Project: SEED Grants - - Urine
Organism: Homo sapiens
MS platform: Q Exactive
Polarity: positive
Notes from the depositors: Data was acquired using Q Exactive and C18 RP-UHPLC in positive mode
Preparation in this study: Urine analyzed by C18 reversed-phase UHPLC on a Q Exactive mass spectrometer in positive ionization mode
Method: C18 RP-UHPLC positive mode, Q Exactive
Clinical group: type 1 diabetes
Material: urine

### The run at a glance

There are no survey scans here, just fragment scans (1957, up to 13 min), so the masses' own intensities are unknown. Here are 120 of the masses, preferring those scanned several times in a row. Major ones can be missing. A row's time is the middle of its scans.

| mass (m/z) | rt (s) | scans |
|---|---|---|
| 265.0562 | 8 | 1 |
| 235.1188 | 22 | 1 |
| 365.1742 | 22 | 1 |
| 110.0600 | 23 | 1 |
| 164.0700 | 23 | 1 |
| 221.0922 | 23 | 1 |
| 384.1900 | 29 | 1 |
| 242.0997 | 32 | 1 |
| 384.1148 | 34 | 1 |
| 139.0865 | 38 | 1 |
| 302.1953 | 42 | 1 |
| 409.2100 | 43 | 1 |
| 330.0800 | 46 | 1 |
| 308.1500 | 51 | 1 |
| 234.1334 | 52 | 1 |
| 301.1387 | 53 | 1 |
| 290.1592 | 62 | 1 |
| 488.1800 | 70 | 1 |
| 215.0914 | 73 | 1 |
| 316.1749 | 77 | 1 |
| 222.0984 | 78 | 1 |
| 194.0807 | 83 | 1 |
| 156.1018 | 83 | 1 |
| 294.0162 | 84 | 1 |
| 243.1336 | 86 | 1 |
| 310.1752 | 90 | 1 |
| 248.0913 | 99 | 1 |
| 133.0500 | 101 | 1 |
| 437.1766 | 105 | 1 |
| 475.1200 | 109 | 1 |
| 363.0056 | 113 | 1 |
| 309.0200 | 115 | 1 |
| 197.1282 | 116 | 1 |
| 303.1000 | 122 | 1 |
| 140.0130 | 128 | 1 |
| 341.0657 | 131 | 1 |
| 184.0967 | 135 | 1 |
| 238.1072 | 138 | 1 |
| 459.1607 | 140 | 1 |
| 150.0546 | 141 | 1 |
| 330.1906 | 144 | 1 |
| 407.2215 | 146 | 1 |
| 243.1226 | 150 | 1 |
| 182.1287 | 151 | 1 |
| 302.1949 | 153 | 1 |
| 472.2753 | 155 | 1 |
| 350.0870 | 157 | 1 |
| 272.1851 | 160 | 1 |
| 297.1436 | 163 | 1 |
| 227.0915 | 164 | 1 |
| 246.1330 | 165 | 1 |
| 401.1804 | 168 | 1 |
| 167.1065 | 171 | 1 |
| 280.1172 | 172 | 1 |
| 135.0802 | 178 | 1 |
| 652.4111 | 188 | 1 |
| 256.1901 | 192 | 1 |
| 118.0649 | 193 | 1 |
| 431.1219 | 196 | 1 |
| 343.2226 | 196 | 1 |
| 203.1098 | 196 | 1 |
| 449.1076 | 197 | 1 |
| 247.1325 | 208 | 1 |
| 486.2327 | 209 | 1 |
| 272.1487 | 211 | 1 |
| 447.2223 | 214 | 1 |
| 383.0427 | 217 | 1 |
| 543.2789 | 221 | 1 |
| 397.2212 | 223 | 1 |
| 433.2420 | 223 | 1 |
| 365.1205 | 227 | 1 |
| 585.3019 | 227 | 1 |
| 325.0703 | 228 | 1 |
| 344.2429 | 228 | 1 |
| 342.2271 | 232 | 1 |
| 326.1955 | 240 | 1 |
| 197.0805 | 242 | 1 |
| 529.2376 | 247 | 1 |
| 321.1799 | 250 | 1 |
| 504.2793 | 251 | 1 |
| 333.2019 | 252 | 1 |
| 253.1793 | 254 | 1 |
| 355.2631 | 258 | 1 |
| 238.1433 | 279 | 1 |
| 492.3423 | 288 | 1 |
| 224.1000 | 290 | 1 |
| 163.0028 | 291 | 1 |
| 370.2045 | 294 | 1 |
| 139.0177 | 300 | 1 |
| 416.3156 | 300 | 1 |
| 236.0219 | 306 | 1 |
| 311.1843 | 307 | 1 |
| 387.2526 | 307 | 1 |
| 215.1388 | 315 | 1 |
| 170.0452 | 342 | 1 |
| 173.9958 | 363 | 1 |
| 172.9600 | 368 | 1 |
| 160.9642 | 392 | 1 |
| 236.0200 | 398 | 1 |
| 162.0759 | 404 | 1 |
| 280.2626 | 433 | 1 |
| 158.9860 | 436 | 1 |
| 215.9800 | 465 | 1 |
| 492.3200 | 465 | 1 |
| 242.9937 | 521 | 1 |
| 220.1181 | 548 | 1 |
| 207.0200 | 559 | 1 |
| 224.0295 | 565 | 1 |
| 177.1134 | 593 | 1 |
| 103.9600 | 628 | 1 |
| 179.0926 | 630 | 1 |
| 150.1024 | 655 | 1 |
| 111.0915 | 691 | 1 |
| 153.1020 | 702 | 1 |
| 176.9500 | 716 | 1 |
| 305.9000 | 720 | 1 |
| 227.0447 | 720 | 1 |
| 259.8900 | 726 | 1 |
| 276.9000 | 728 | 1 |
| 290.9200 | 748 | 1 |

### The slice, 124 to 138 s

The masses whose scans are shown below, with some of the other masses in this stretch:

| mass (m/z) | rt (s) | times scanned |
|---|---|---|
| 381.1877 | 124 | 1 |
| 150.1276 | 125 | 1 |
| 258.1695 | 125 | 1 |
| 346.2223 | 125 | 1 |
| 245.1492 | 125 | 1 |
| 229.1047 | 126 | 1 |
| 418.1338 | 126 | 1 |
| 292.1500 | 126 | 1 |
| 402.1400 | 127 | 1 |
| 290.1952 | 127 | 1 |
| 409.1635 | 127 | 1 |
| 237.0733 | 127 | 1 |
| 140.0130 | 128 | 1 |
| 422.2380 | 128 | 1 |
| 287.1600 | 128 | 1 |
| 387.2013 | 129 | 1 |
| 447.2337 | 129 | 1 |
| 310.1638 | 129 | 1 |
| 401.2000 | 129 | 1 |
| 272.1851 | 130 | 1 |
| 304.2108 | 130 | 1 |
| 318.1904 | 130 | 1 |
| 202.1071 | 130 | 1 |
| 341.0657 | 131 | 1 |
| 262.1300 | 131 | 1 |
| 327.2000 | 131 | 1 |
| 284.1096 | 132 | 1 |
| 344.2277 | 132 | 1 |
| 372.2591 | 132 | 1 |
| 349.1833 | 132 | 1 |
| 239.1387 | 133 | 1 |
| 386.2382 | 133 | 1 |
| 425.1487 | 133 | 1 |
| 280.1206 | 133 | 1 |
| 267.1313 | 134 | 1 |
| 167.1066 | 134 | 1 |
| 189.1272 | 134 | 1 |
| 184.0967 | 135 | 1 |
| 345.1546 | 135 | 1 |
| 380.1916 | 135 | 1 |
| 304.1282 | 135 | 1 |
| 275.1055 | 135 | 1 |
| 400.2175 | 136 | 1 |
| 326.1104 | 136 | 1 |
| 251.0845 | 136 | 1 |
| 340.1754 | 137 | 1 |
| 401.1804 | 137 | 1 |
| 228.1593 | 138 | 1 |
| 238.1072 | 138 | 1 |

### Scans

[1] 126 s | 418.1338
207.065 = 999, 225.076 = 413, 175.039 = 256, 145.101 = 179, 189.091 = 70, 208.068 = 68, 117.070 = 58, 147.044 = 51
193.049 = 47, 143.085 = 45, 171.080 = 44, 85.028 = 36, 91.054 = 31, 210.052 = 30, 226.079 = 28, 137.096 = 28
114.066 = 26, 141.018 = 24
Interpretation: [M+NH4]+ of C17H20O11; a weak lead is Sinapic acid glucuronide, COc1cc(C=CC(=O)O)cc(OC)c1OC1OC(C(=O)O)C(O)C(O)C1O or something close to it. Likely class: Organooxygen compounds.
Candidates for C17H20O11 [M+NH4]+, with the chance of each: Sinapic acid glucuronide, COc1cc(C=CC(=O)O)cc(OC)c1OC1OC(C(=O)O)C(O)C(O)C1O 11%; other 89%
Annotated peaks: 117.070 = C9H9+; 143.085 = C11H11+; 145.101 = C11H13+; 147.044 = C9H7O2+; 171.080 = C12H11O+; 175.039 = C10H7O3+; 189.091 = C12H13O2+; 193.049 = C10H9O4+; 207.065 = C11H11O4+; 225.076 = C11H13O5+ (loss of C6H11NO6)

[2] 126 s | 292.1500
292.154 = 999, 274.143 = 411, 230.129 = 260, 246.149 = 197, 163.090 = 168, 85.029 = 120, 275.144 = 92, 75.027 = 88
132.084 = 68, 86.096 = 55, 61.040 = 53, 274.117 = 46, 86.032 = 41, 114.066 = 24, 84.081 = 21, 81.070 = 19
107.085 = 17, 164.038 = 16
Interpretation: By mass alone: 114.066 C4H8N3O+, 86.096 C5H12N+, 85.029 C4H5O2+, 84.081 C5H10N+.

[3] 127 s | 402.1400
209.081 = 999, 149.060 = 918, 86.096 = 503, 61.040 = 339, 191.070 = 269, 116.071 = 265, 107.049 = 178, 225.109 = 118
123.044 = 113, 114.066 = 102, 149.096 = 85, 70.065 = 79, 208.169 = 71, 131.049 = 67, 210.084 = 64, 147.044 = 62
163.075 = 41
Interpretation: The ion is C17H24NO10+.
Annotated peaks: 107.049 = C7H7O+; 123.044 = C7H7O2+; 131.049 = C9H7O+; 147.044 = C9H7O2+; 149.060 = C9H9O2+; 149.096 = C10H13O+; 163.075 = C10H11O2+; 191.070 = C11H11O3+; 208.169 = C13H22NO+ (loss of C4H2O9); 209.081 = C11H13O4+ (loss of C6H11NO6)

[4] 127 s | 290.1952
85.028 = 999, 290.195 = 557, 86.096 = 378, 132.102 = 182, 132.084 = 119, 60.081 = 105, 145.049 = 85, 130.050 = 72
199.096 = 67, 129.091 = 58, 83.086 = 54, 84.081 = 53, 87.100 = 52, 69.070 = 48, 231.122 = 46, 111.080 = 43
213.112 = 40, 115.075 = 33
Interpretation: [M+H]+ of CAR 7:0;O, C14H27NO5 (rule-based lipid annotation).
Annotated peaks: 60.081 = C3H10N+; 69.070 = C5H9+; 83.086 = C6H11+; 84.081 = C5H10N+; 85.028 = C4H5O2+; 86.096 = C5H12N+; 111.080 = C7H11O+ (loss of C7H17NO4); 129.091 = C7H13O2+ (loss of C7H15NO3); 130.050 = C5H8NO3+ (loss of C9H20O2); 132.102 = C6H14NO2+ (loss of C8H14O3); 145.049 = C6H9O4+ (loss of C8H19NO); 213.112 = C11H17O4+; 231.122 = C11H19O5+ (loss of C3H9N); 290.195 = C14H28NO5+ (precursor)

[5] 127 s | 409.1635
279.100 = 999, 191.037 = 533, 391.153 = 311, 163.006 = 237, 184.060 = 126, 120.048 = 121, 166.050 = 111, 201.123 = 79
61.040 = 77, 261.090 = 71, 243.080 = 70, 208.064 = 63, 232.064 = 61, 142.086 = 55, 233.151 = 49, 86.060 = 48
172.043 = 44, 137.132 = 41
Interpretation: Likely formula C16H28N2O8S ([M+H]+, ion C16H29N2O8S+).
Annotated peaks: 86.060 = C4H8NO+; 120.048 = C4H10NOS+; 137.132 = C10H17+; 142.086 = C7H12NO2+; 163.006 = C5H7O4S+; 166.050 = C8H8NO3+; 172.043 = C7H10NO2S+; 184.060 = C8H10NO4+; 191.037 = C7H11O4S+; 201.123 = C9H17N2O3+; 208.064 = C7H14NO4S+; 232.064 = C9H14NO4S+ (loss of C7H15NO4); 243.080 = C10H15N2O3S+ (loss of C6H14O5); 261.090 = C10H17N2O4S+ (loss of C6H12O4); 279.100 = C10H19N2O5S+ (loss of C6H10O3); 391.153 = C16H27N2O7S+ (loss of H2O)

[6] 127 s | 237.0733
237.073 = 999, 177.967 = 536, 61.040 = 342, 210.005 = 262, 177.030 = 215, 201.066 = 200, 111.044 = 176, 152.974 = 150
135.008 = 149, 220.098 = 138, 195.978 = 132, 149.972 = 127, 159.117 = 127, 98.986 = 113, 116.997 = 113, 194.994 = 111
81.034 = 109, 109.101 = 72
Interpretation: Ion formula probably C10H14NaO5+. This ion alone may not settle the call. Much of the strong signal is not assigned to this ion.

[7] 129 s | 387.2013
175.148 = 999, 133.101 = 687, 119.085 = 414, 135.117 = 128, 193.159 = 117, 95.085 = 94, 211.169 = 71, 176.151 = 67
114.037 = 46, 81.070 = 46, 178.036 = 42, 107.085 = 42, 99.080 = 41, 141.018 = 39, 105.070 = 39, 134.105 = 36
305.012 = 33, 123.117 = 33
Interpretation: Likely formula C19H30O8 ([M+H]+, ion C19H31O8+).
Annotated peaks: 81.070 = C6H9+; 95.085 = C7H11+; 99.080 = C6H11O+; 107.085 = C8H11+; 119.085 = C9H11+; 133.101 = C10H13+; 135.117 = C10H15+; 175.148 = C13H19+; 193.159 = C13H21O+ (loss of C6H10O7); 211.169 = C13H23O2+ (loss of C6H8O6)

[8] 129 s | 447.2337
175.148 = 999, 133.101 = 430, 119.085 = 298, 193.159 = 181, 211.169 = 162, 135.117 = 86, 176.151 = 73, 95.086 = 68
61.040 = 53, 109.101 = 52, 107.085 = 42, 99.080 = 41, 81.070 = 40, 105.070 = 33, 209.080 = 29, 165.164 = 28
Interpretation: Tentative formulas, best first: C20H35N2O9+, score 0.60. If C20H35N2O9+: fragment formulas: 211.169 C13H23O2+, 193.159 C13H21O+, 175.148 C13H19+, 135.117 C10H15+, 133.101 C10H13+, 119.085 C9H11+, 109.101 C8H13+, 107.085 C8H11+, 99.080 C6H11O+, 95.086 C7H11+, 81.070 C6H9+.

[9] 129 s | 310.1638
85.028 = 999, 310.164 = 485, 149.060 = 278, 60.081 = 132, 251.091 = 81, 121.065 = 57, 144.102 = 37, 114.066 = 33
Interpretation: The ion is C16H24NO5+. Likely class: Fatty Acyls.
Annotated peaks: 60.081 = C3H10N+; 85.028 = C4H5O2+; 121.065 = C8H9O+ (loss of C8H15NO4); 149.060 = C9H9O2+ (loss of C7H15NO3); 251.091 = C13H15O5+ (loss of C3H9N); 310.164 = C16H24NO5+ (precursor)

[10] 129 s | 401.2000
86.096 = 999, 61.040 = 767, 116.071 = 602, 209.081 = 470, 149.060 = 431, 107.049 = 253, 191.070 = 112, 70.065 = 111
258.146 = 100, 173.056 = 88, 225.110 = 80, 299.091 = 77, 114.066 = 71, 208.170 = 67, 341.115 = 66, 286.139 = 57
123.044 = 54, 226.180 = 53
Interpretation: Likely formula C17H28N4O7 ([M+H]+, ion C17H29N4O7+). Likely class: Carboxylic acids and derivatives.
Annotated peaks: 70.065 = C4H8N+; 86.096 = C5H12N+; 107.049 = C7H7O+; 114.066 = C4H8N3O+; 116.071 = C5H10NO2+; 123.044 = C7H7O2+; 149.060 = C9H9O2+; 173.056 = C6H9N2O4+; 191.070 = C11H11O3+; 208.170 = C13H22NO+ (loss of C4H7N3O6); 209.081 = C11H13O4+ (loss of C6H16N4O3); 226.180 = C13H24NO2+ (loss of C4H5N3O5); 258.146 = C11H20N3O4+ (loss of C6H9NO3); 286.139 = C12H20N3O5+ (loss of C5H9NO2)

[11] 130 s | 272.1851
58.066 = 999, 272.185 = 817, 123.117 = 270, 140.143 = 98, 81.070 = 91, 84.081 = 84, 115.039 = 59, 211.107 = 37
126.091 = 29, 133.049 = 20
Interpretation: Likely formula C14H25NO4 ([M+H]+, ion C14H26NO4+). Likely class: Fatty Acyls.
Candidates for C14H25NO4 [M+H]+, with the chance of each: COC(=O)CCC(=O)OC1CC(C)(C)NC(C)(C)C1 25%; CC1(C)CC(OC(=O)CCCC(=O)O)CC(C)(C)N1 23%; CC(CC(=O)OC1CC(C)(C)NC(C)(C)C1)C(=O)O 4%; other 48%
Annotated peaks: 58.066 = C3H8N+; 81.070 = C6H9+ (loss of C8H17NO4); 84.081 = C5H10N+ (loss of C9H16O4); 115.039 = C5H7O3+ (loss of C9H19NO); 123.117 = C9H15+ (loss of C5H11NO4); 140.143 = C9H18N+ (loss of C5H8O4); 272.185 = C14H26NO4+ (precursor)

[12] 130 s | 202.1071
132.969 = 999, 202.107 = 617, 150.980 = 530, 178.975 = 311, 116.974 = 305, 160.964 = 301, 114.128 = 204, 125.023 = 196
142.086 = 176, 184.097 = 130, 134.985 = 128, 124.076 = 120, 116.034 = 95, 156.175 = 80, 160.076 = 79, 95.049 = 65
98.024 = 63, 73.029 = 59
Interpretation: The ion is C9H16NO4+. This ion alone may not settle the call. Much of the strong signal is not assigned to this ion.

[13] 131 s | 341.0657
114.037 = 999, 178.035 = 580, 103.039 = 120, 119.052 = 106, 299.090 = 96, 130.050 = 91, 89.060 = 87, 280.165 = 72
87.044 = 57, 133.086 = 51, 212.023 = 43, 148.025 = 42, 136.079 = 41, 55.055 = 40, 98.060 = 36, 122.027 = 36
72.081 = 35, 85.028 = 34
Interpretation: Likely formula C11H20N2O4S3 ([M+H]+, ion C11H21N2O4S3+). Likely class: Carboxylic acids and derivatives.
Candidates for C11H20N2O4S3 [M+H]+, with the chance of each: Thujan-3-ol, CC(=O)NC(CSC(S)=NCCCC[S+](C)[O-])C(=O)O 49%; other 51%
Annotated peaks: 55.055 = C4H7+; 87.044 = C4H7O2+; 89.060 = C4H9O2+; 103.039 = C4H7O3+; 114.037 = C5H8NS+; 119.052 = C5H11OS+; 130.050 = C5H8NO3+; 133.086 = C6H13O3+; 136.079 = C5H14NOS+; 148.025 = C5H10NS2+ (loss of C6H11NO4S); 178.035 = C6H12NOS2+ (loss of C5H9NO3S); 212.023 = C6H14NOS3+ (loss of C5H7NO3)

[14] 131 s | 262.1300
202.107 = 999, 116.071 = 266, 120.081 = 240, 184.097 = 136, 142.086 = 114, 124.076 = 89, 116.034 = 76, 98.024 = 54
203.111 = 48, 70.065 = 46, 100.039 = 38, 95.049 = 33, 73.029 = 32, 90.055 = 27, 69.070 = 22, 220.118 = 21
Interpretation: Likely formula C11H19NO6 ([M+H]+, ion C11H20NO6+). Likely class: Carboxylic acids and derivatives.
Candidates for C11H19NO6 [M+H]+, with the chance of each: CC(=O)OCC(C)(C)C(O)C(=O)NCCC(=O)O (in silico) 12%; CC(=O)OC(=O)CCNC(=O)C(O)C(C)(C)CO 5%; other 83%
Annotated peaks: 70.065 = C4H8N+ (loss of C7H12O6); 98.024 = C4H4NO2+ (loss of C7H16O4); 116.034 = C4H6NO3+ (loss of C7H14O3); 116.071 = C5H10NO2+ (loss of C6H10O4); 120.081 = C8H10N+; 124.076 = C7H10NO+ (loss of C4H10O5); 142.086 = C7H12NO2+ (loss of C4H8O4); 184.097 = C9H14NO3+ (loss of C2H6O3); 202.107 = C9H16NO4+ (loss of C2H4O2)

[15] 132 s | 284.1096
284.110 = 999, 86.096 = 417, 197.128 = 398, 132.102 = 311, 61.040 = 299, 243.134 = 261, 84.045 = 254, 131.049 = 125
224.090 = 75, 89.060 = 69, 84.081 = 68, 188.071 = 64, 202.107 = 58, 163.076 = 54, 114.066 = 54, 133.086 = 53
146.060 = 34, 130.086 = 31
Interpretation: Likely formula C11H19NO6 ([M+Na]+, ion C11H19NNaO6+). Likely class: Carboxylic acids and derivatives. This ion alone may not settle the call.
Annotated peaks: 84.045 = C4H6NO+; 84.081 = C5H10N+; 86.096 = C5H12N+ (loss of C6H7NaO6); 89.060 = C4H9O2+ (loss of C7H10NNaO4); 130.086 = C6H12NO2+ (loss of C5H7NaO4); 131.049 = C9H7O+; 132.102 = C6H14NO2+ (loss of C5H5NaO4); 133.086 = C6H13O3+ (loss of C5H6NNaO3); 146.060 = C9H8NO+; 163.076 = C10H11O2+; 188.071 = C11H10NO2+; 202.107 = C9H16NO4+ (loss of C2H3NaO2); 224.090 = C9H15NNaO4+ (loss of C2H4O2); 284.110 = C11H19NNaO6+ (precursor)

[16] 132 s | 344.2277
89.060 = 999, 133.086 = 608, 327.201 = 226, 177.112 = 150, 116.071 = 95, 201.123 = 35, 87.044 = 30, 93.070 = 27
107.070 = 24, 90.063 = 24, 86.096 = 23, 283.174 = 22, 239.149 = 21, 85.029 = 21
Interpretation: heptaethylene glycol, OCCOCCOCCOCCOCCOCCOCCO; C14H30O8, [M+NH4]+. No standard was run. Likely class: Organooxygen compounds.
Candidates for C14H30O8 [M+NH4]+, with the chance of each: heptaethylene glycol, OCCOCCOCCOCCOCCOCCOCCO 96%; other 4%
Annotated peaks: 89.060 = C4H9O2+; 133.086 = C6H13O3+; 177.112 = C8H17O4+; 327.201 = C14H31O8+ (loss of NH3)

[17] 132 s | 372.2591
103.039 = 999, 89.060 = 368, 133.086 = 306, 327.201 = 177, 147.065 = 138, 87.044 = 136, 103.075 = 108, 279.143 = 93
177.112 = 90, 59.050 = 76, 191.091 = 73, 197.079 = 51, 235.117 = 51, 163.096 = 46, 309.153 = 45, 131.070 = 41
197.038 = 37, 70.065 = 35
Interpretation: Likely formula C16H34O8 ([M+NH4]+, ion C16H38NO8+).
Candidates for C16H34O8 [M+NH4]+, with the chance of each: CCOCCOCCOCCOCCOCCOCCOCCO 13%; other 87%
Annotated peaks: 59.050 = C3H7O+; 87.044 = C4H7O2+; 89.060 = C4H9O2+; 103.039 = C4H7O3+; 103.075 = C5H11O2+; 131.070 = C6H11O3+; 133.086 = C6H13O3+; 147.065 = C6H11O4+; 163.096 = C7H15O4+; 177.112 = C8H17O4+; 191.091 = C8H15O5+; 327.201 = C14H31O8+ (loss of C2H7N)

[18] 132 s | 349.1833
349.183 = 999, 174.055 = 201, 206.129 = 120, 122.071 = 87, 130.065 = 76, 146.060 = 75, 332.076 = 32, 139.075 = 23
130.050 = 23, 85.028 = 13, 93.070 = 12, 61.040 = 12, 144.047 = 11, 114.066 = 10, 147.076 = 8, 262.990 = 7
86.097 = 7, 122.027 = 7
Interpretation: Appears at about the same time as scan 16, and together they fit one molecule, C14H30O8, as [M+NH4]+ there and [M+Na]+ here. So this ion is probably C14H30NaO8+.

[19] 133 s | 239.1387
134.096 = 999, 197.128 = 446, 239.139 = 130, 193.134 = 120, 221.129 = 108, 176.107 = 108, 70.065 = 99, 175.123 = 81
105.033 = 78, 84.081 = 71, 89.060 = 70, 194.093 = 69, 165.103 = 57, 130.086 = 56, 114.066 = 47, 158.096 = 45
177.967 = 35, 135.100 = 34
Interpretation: Likely formula C12H18N2O3 ([M+H]+, ion C12H19N2O3+). Likely class: Carboxylic acids and derivatives.
Candidates for C12H18N2O3 [M+H]+, with the chance of each: CC(=O)NC(CCCCn1cccc1)C(=O)O (in silico) 13%; CC(=O)c1cccn1CCCCC(N)C(=O)O (in silico) 6%; other 81%
Annotated peaks: 70.065 = C4H8N+ (loss of C8H11NO3); 84.081 = C5H10N+ (loss of C7H9NO3); 105.033 = C7H5O+ (loss of C5H14N2O2); 130.086 = C6H12NO2+ (loss of C6H7NO); 134.096 = C9H12N+ (loss of C3H7NO3); 158.096 = C11H12N+; 165.103 = C9H13N2O+ (loss of C3H6O2); 175.123 = C11H15N2+ (loss of CH2O2 + H2O); 176.107 = C11H14NO+ (loss of CH5NO2); 193.134 = C11H17N2O+ (loss of CH2O2); 197.128 = C10H17N2O2+ (loss of C2H2O); 221.129 = C12H17N2O2+ (loss of H2O); 239.139 = C12H19N2O3+ (precursor)

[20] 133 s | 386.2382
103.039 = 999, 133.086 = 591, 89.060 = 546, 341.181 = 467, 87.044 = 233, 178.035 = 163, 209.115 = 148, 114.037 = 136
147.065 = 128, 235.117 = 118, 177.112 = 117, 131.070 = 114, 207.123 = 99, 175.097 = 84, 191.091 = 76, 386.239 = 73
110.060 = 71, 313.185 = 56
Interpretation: Likely formula C16H32O9 ([M+NH4]+, ion C16H36NO9+).
Candidates for C16H32O9 [M+NH4]+, with the chance of each: CCOC(=O)COCCOCCOCCOCCOCCOCCO 14%; other 86%
Annotated peaks: 87.044 = C4H7O2+; 89.060 = C4H9O2+; 103.039 = C4H7O3+; 131.070 = C6H11O3+; 133.086 = C6H13O3+; 147.065 = C6H11O4+; 175.097 = C8H15O4+; 177.112 = C8H17O4+; 178.035 = C5H8NO6+; 191.091 = C8H15O5+; 207.123 = C9H19O5+ (loss of C7H17NO4); 313.185 = C13H29O8+ (loss of C3H7NO); 341.181 = C14H29O9+ (loss of C2H7N); 386.239 = C16H36NO9+ (precursor)

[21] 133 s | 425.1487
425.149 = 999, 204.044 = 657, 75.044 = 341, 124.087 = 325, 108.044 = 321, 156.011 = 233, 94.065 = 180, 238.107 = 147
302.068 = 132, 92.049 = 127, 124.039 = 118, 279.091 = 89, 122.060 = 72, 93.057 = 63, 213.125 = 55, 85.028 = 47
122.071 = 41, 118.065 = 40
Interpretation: Likely formula C18H24N4O6S ([M+H]+, ion C18H25N4O6S+).
Candidates for C18H24N4O6S [M+H]+, with the chance of each: Cc1cc(C)nc(NS(=O)(=O)c2ccc(NC3OC(C)C(O)C(O)C3O)cc2)n1 (in silico) 21%; other 79%
Annotated peaks: 75.044 = C3H7O2+; 85.028 = C4H5O2+; 92.049 = C6H6N+; 94.065 = C6H8N+; 108.044 = C6H6NO+; 118.065 = C8H8N+; 122.060 = C7H8NO+; 122.071 = C6H8N3+; 124.039 = C6H6NO2+; 124.087 = C6H10N3+; 156.011 = C6H6NO2S+; 238.107 = C12H16NO4+ (loss of C6H9N3O2S); 279.091 = C12H15N4O2S+ (loss of C6H10O4); 302.068 = C12H16NO6S+ (loss of C6H9N3); 425.149 = C18H25N4O6S+ (precursor)

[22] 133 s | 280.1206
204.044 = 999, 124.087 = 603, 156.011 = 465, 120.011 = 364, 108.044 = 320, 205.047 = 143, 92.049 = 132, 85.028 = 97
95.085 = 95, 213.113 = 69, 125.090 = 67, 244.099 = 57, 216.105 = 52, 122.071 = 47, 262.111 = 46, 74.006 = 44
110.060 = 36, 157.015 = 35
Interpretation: Ion formula probably C11H22NO5S+.

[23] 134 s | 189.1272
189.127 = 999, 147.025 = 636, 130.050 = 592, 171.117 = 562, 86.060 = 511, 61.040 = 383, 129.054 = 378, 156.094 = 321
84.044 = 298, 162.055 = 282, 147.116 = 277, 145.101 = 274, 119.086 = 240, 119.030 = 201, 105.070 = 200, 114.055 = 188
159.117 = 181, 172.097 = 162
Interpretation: The ion is C13H17O+. Much of the strong signal is not assigned to this ion.

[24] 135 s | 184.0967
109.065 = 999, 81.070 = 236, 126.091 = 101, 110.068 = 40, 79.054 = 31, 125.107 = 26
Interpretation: Likely formula C9H13NO3 ([M+H]+, ion C9H14NO3+). Likely class: Carboxylic acids and derivatives.
Annotated peaks: 81.070 = C6H9+ (loss of C3H5NO3); 109.065 = C7H9O+ (loss of C2H5NO2); 126.091 = C7H12NO+ (loss of C2H2O2)

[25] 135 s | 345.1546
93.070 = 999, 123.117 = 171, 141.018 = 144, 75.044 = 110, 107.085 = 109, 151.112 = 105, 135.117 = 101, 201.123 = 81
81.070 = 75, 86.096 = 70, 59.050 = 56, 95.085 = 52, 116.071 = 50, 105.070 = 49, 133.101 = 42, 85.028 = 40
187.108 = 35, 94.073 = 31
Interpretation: Ion formula probably C16H25O8+.
Annotated peaks: 59.050 = C3H7O+; 75.044 = C3H7O2+; 81.070 = C6H9+; 93.070 = C7H9+; 95.085 = C7H11+; 105.070 = C8H9+; 107.085 = C8H11+; 123.117 = C9H15+; 133.101 = C10H13+; 135.117 = C10H15+; 141.018 = C6H5O4+; 151.112 = C10H15O+ (loss of C6H10O7)

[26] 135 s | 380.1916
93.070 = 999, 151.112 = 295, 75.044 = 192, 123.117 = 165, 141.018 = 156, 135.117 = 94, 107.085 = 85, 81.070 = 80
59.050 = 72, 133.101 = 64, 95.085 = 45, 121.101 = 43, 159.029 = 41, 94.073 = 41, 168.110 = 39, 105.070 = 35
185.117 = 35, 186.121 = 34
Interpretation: Likely formula C16H26O9 ([M+NH4]+, ion C16H30NO9+).
Annotated peaks: 59.050 = C3H7O+; 75.044 = C3H7O2+; 81.070 = C6H9+; 93.070 = C7H9+; 95.085 = C7H11+; 107.085 = C8H11+; 121.101 = C9H13+; 123.117 = C9H15+; 133.101 = C10H13+; 135.117 = C10H15+; 141.018 = C6H5O4+; 151.112 = C10H15O+; 159.029 = C6H7O5+

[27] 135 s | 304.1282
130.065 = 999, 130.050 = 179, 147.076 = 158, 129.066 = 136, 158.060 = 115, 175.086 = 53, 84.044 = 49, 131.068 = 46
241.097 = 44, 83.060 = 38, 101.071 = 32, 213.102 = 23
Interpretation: Likely indol-3-ylacetylglutamine, NC(=O)CCC(NC(=O)Cc1c[nH]c2ccccc12)C(=O)O (C15H17N3O4, [M+H]+). Likely class: Carboxylic acids and derivatives.
Candidates for C15H17N3O4 [M+H]+, with the chance of each: indol-3-ylacetylglutamine, NC(=O)CCC(NC(=O)Cc1c[nH]c2ccccc12)C(=O)O 72%; other 28%
Annotated peaks: 84.044 = C4H6NO+; 129.066 = C5H9N2O2+ (loss of C10H9NO2); 130.050 = C5H8NO3+ (loss of C10H10N2O); 130.065 = C9H8N+ indolylmethyl (quinolinium); 147.076 = C5H11N2O3+ (loss of C10H7NO); 158.060 = C10H8NO+ (loss of C5H10N2O3); 175.086 = C10H11N2O+ (loss of C5H7NO3); 241.097 = C14H13N2O2+ (loss of CH5NO2)

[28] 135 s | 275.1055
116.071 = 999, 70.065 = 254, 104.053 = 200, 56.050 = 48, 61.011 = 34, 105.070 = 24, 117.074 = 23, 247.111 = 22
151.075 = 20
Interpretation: Likely formula C11H18N2O4S ([M+H]+, ion C11H19N2O4S+). Likely class: Carboxylic acids and derivatives.
Candidates for C11H18N2O4S [M+H]+, with the chance of each: CSCCC(NC=O)C(=O)N1CCCC1C(=O)O (in silico) 23%; other 77%
Annotated peaks: 56.050 = C3H6N+; 70.065 = C4H8N+; 104.053 = C4H10NS+ (loss of C7H9NO4); 116.071 = C5H10NO2+ (loss of C6H9NO2S)

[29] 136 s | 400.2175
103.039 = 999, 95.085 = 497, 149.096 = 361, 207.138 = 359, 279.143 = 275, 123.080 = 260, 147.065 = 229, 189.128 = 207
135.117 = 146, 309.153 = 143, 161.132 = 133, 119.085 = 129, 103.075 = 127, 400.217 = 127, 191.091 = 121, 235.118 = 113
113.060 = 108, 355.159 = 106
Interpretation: Likely formula C16H30O10 ([M+NH4]+, ion C16H34NO10+). Likely class: Carboxylic acids and derivatives. A better scan would help confirm this.
Candidates for C16H30O10 [M+NH4]+, with the chance of each: COC(=O)CCOCCOCCOCCOCCOCCOCC(=O)O 11%; CCOC(=O)COCCOCCOCCOCCOCCOCC(=O)O (in silico) 9%; other 80%
Annotated peaks: 95.085 = C7H11+; 103.039 = C4H7O3+; 103.075 = C5H11O2+; 113.060 = C6H9O2+; 119.085 = C9H11+; 123.080 = C8H11O+; 135.117 = C10H15+; 147.065 = C6H11O4+; 149.096 = C10H13O+; 161.132 = C12H17+; 189.128 = C13H17O+; 191.091 = C8H15O5+; 207.138 = C13H19O2+; 235.118 = C10H19O6+ (loss of C6H15NO4); 279.143 = C12H23O7+ (loss of C4H11NO3); 309.153 = C13H25O8+ (loss of C3H9NO2); 355.159 = C14H27O10+ (loss of C2H7N); 400.217 = C16H34NO10+ (precursor)

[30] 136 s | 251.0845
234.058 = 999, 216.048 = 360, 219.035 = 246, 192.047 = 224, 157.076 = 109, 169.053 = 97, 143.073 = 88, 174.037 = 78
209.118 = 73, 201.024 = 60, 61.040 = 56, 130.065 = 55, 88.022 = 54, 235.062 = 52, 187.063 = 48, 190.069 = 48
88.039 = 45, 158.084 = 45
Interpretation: Likely formula C12H14N2O2S ([M+H]+, ion C12H15N2O2S+).
Candidates for C12H14N2O2S [M+H]+, with the chance of each: CSc1[nH]c2ccccc2c1CC(N)C(=O)O (in silico) 18%; other 82%
Annotated peaks: 88.022 = C3H6NS+ (loss of C9H9NO2); 88.039 = C3H6NO2+ (loss of C9H9NS); 130.065 = C9H8N+ (loss of C3H7NO2S); 157.076 = C10H9N2+ (loss of C2H6O2S); 174.037 = C10H8NS+ (loss of C2H7NO2); 190.069 = C11H12NS+ (loss of CH3NO2); 192.047 = C10H10NOS+ (loss of C2H5NO); 216.048 = C12H10NOS+ (loss of H2O + NH3); 219.035 = C11H9NO2S+•; 234.058 = C12H12NO2S+ (loss of NH3)

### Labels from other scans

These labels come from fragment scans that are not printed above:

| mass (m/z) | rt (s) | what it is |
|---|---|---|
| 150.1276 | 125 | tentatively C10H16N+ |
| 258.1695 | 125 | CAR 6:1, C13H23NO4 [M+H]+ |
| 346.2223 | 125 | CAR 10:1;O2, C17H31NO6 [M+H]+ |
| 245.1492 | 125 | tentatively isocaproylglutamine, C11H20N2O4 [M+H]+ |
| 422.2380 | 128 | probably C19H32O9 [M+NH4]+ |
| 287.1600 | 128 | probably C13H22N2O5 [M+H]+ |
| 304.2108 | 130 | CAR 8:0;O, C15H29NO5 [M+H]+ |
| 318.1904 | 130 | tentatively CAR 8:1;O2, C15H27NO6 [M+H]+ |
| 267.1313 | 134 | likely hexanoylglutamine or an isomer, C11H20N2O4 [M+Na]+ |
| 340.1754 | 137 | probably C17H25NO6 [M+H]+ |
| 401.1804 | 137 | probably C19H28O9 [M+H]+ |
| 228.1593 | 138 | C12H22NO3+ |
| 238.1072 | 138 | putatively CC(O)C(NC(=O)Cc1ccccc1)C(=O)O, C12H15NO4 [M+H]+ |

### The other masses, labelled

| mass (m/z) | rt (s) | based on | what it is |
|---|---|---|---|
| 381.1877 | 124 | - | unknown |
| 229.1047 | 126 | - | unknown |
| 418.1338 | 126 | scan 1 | tentatively Sinapic acid glucuronide or an isomer, C17H20O11 [M+NH4]+ |
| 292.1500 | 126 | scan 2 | unknown |
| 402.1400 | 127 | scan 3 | C17H24NO10+ |
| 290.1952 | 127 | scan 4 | CAR 7:0;O, C14H27NO5 [M+H]+ |
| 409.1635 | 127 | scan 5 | probably C16H28N2O8S [M+H]+ |
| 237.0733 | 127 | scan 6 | tentatively C10H14NaO5+ (the spectrum may be mixed) |
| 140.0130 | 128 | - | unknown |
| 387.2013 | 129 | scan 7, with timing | probably [M+H-H2O]+ of the molecule that gives 422.2380 (C19H32O9) |
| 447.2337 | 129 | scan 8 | unknown |
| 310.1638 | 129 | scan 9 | C16H24NO5+ |
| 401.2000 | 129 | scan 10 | probably C17H28N4O7 [M+H]+ |
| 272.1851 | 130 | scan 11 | probably C14H25NO4 [M+H]+ |
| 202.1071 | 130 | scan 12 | probably C9H16NO4+ (the spectrum may be mixed) |
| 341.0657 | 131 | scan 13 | probably C11H20N2O4S3 [M+H]+ |
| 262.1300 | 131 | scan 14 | probably C11H19NO6 [M+H]+ |
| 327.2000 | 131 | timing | probably [M+H]+ of the molecule that gives 344.2277 (heptaethylene glycol), usually a lab contaminant |
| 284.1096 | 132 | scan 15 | probably C11H19NO6 [M+Na]+ |
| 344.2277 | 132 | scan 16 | heptaethylene glycol, C14H30O8 [M+NH4]+, usually a lab contaminant |
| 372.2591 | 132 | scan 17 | probably C16H34O8 [M+NH4]+, in a PEG-type series, so probably a contaminant |
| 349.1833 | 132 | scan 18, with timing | probably [M+Na]+ of the molecule that gives 344.2277 (heptaethylene glycol), usually a lab contaminant |
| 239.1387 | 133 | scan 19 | probably C12H18N2O3 [M+H]+ |
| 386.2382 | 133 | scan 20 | probably C16H32O9 [M+NH4]+, in a PEG-type series, so probably a contaminant |
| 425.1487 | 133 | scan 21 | probably C18H24N4O6S [M+H]+ |
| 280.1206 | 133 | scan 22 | tentatively C11H22NO5S+ |
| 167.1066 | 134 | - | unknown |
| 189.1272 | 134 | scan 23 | probably C13H17O+ (the spectrum may be mixed) |
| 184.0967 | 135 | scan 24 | probably C9H13NO3 [M+H]+ |
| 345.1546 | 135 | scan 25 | tentatively C16H25O8+ |
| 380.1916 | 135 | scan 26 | probably C16H26O9 [M+NH4]+ |
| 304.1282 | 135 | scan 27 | likely indol-3-ylacetylglutamine, C15H17N3O4 [M+H]+ |
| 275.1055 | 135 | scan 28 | probably C11H18N2O4S [M+H]+ |
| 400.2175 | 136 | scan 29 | probably C16H30O10 [M+NH4]+ |
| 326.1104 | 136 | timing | probably [M+Na]+ of the molecule that gives 304.1282 (likely indol-3-ylacetylglutamine) |
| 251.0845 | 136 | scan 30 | probably C12H14N2O2S [M+H]+ |

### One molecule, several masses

- At 128 s, 2 masses probably come from one molecule, C19H32O9: 422.2380 [M+NH4]+ and 387.2013 [M+H-H2O]+.
- At 132 s, 3 masses probably come from one molecule, heptaethylene glycol (C14H30O8), usually a lab contaminant: 344.2277 [M+NH4]+, 327.2000 [M+H]+ and 349.1833 [M+Na]+.
- At 135 s, 2 masses probably come from one molecule, likely indol-3-ylacetylglutamine (C15H17N3O4): 304.1282 [M+H]+ and 326.1104 [M+Na]+.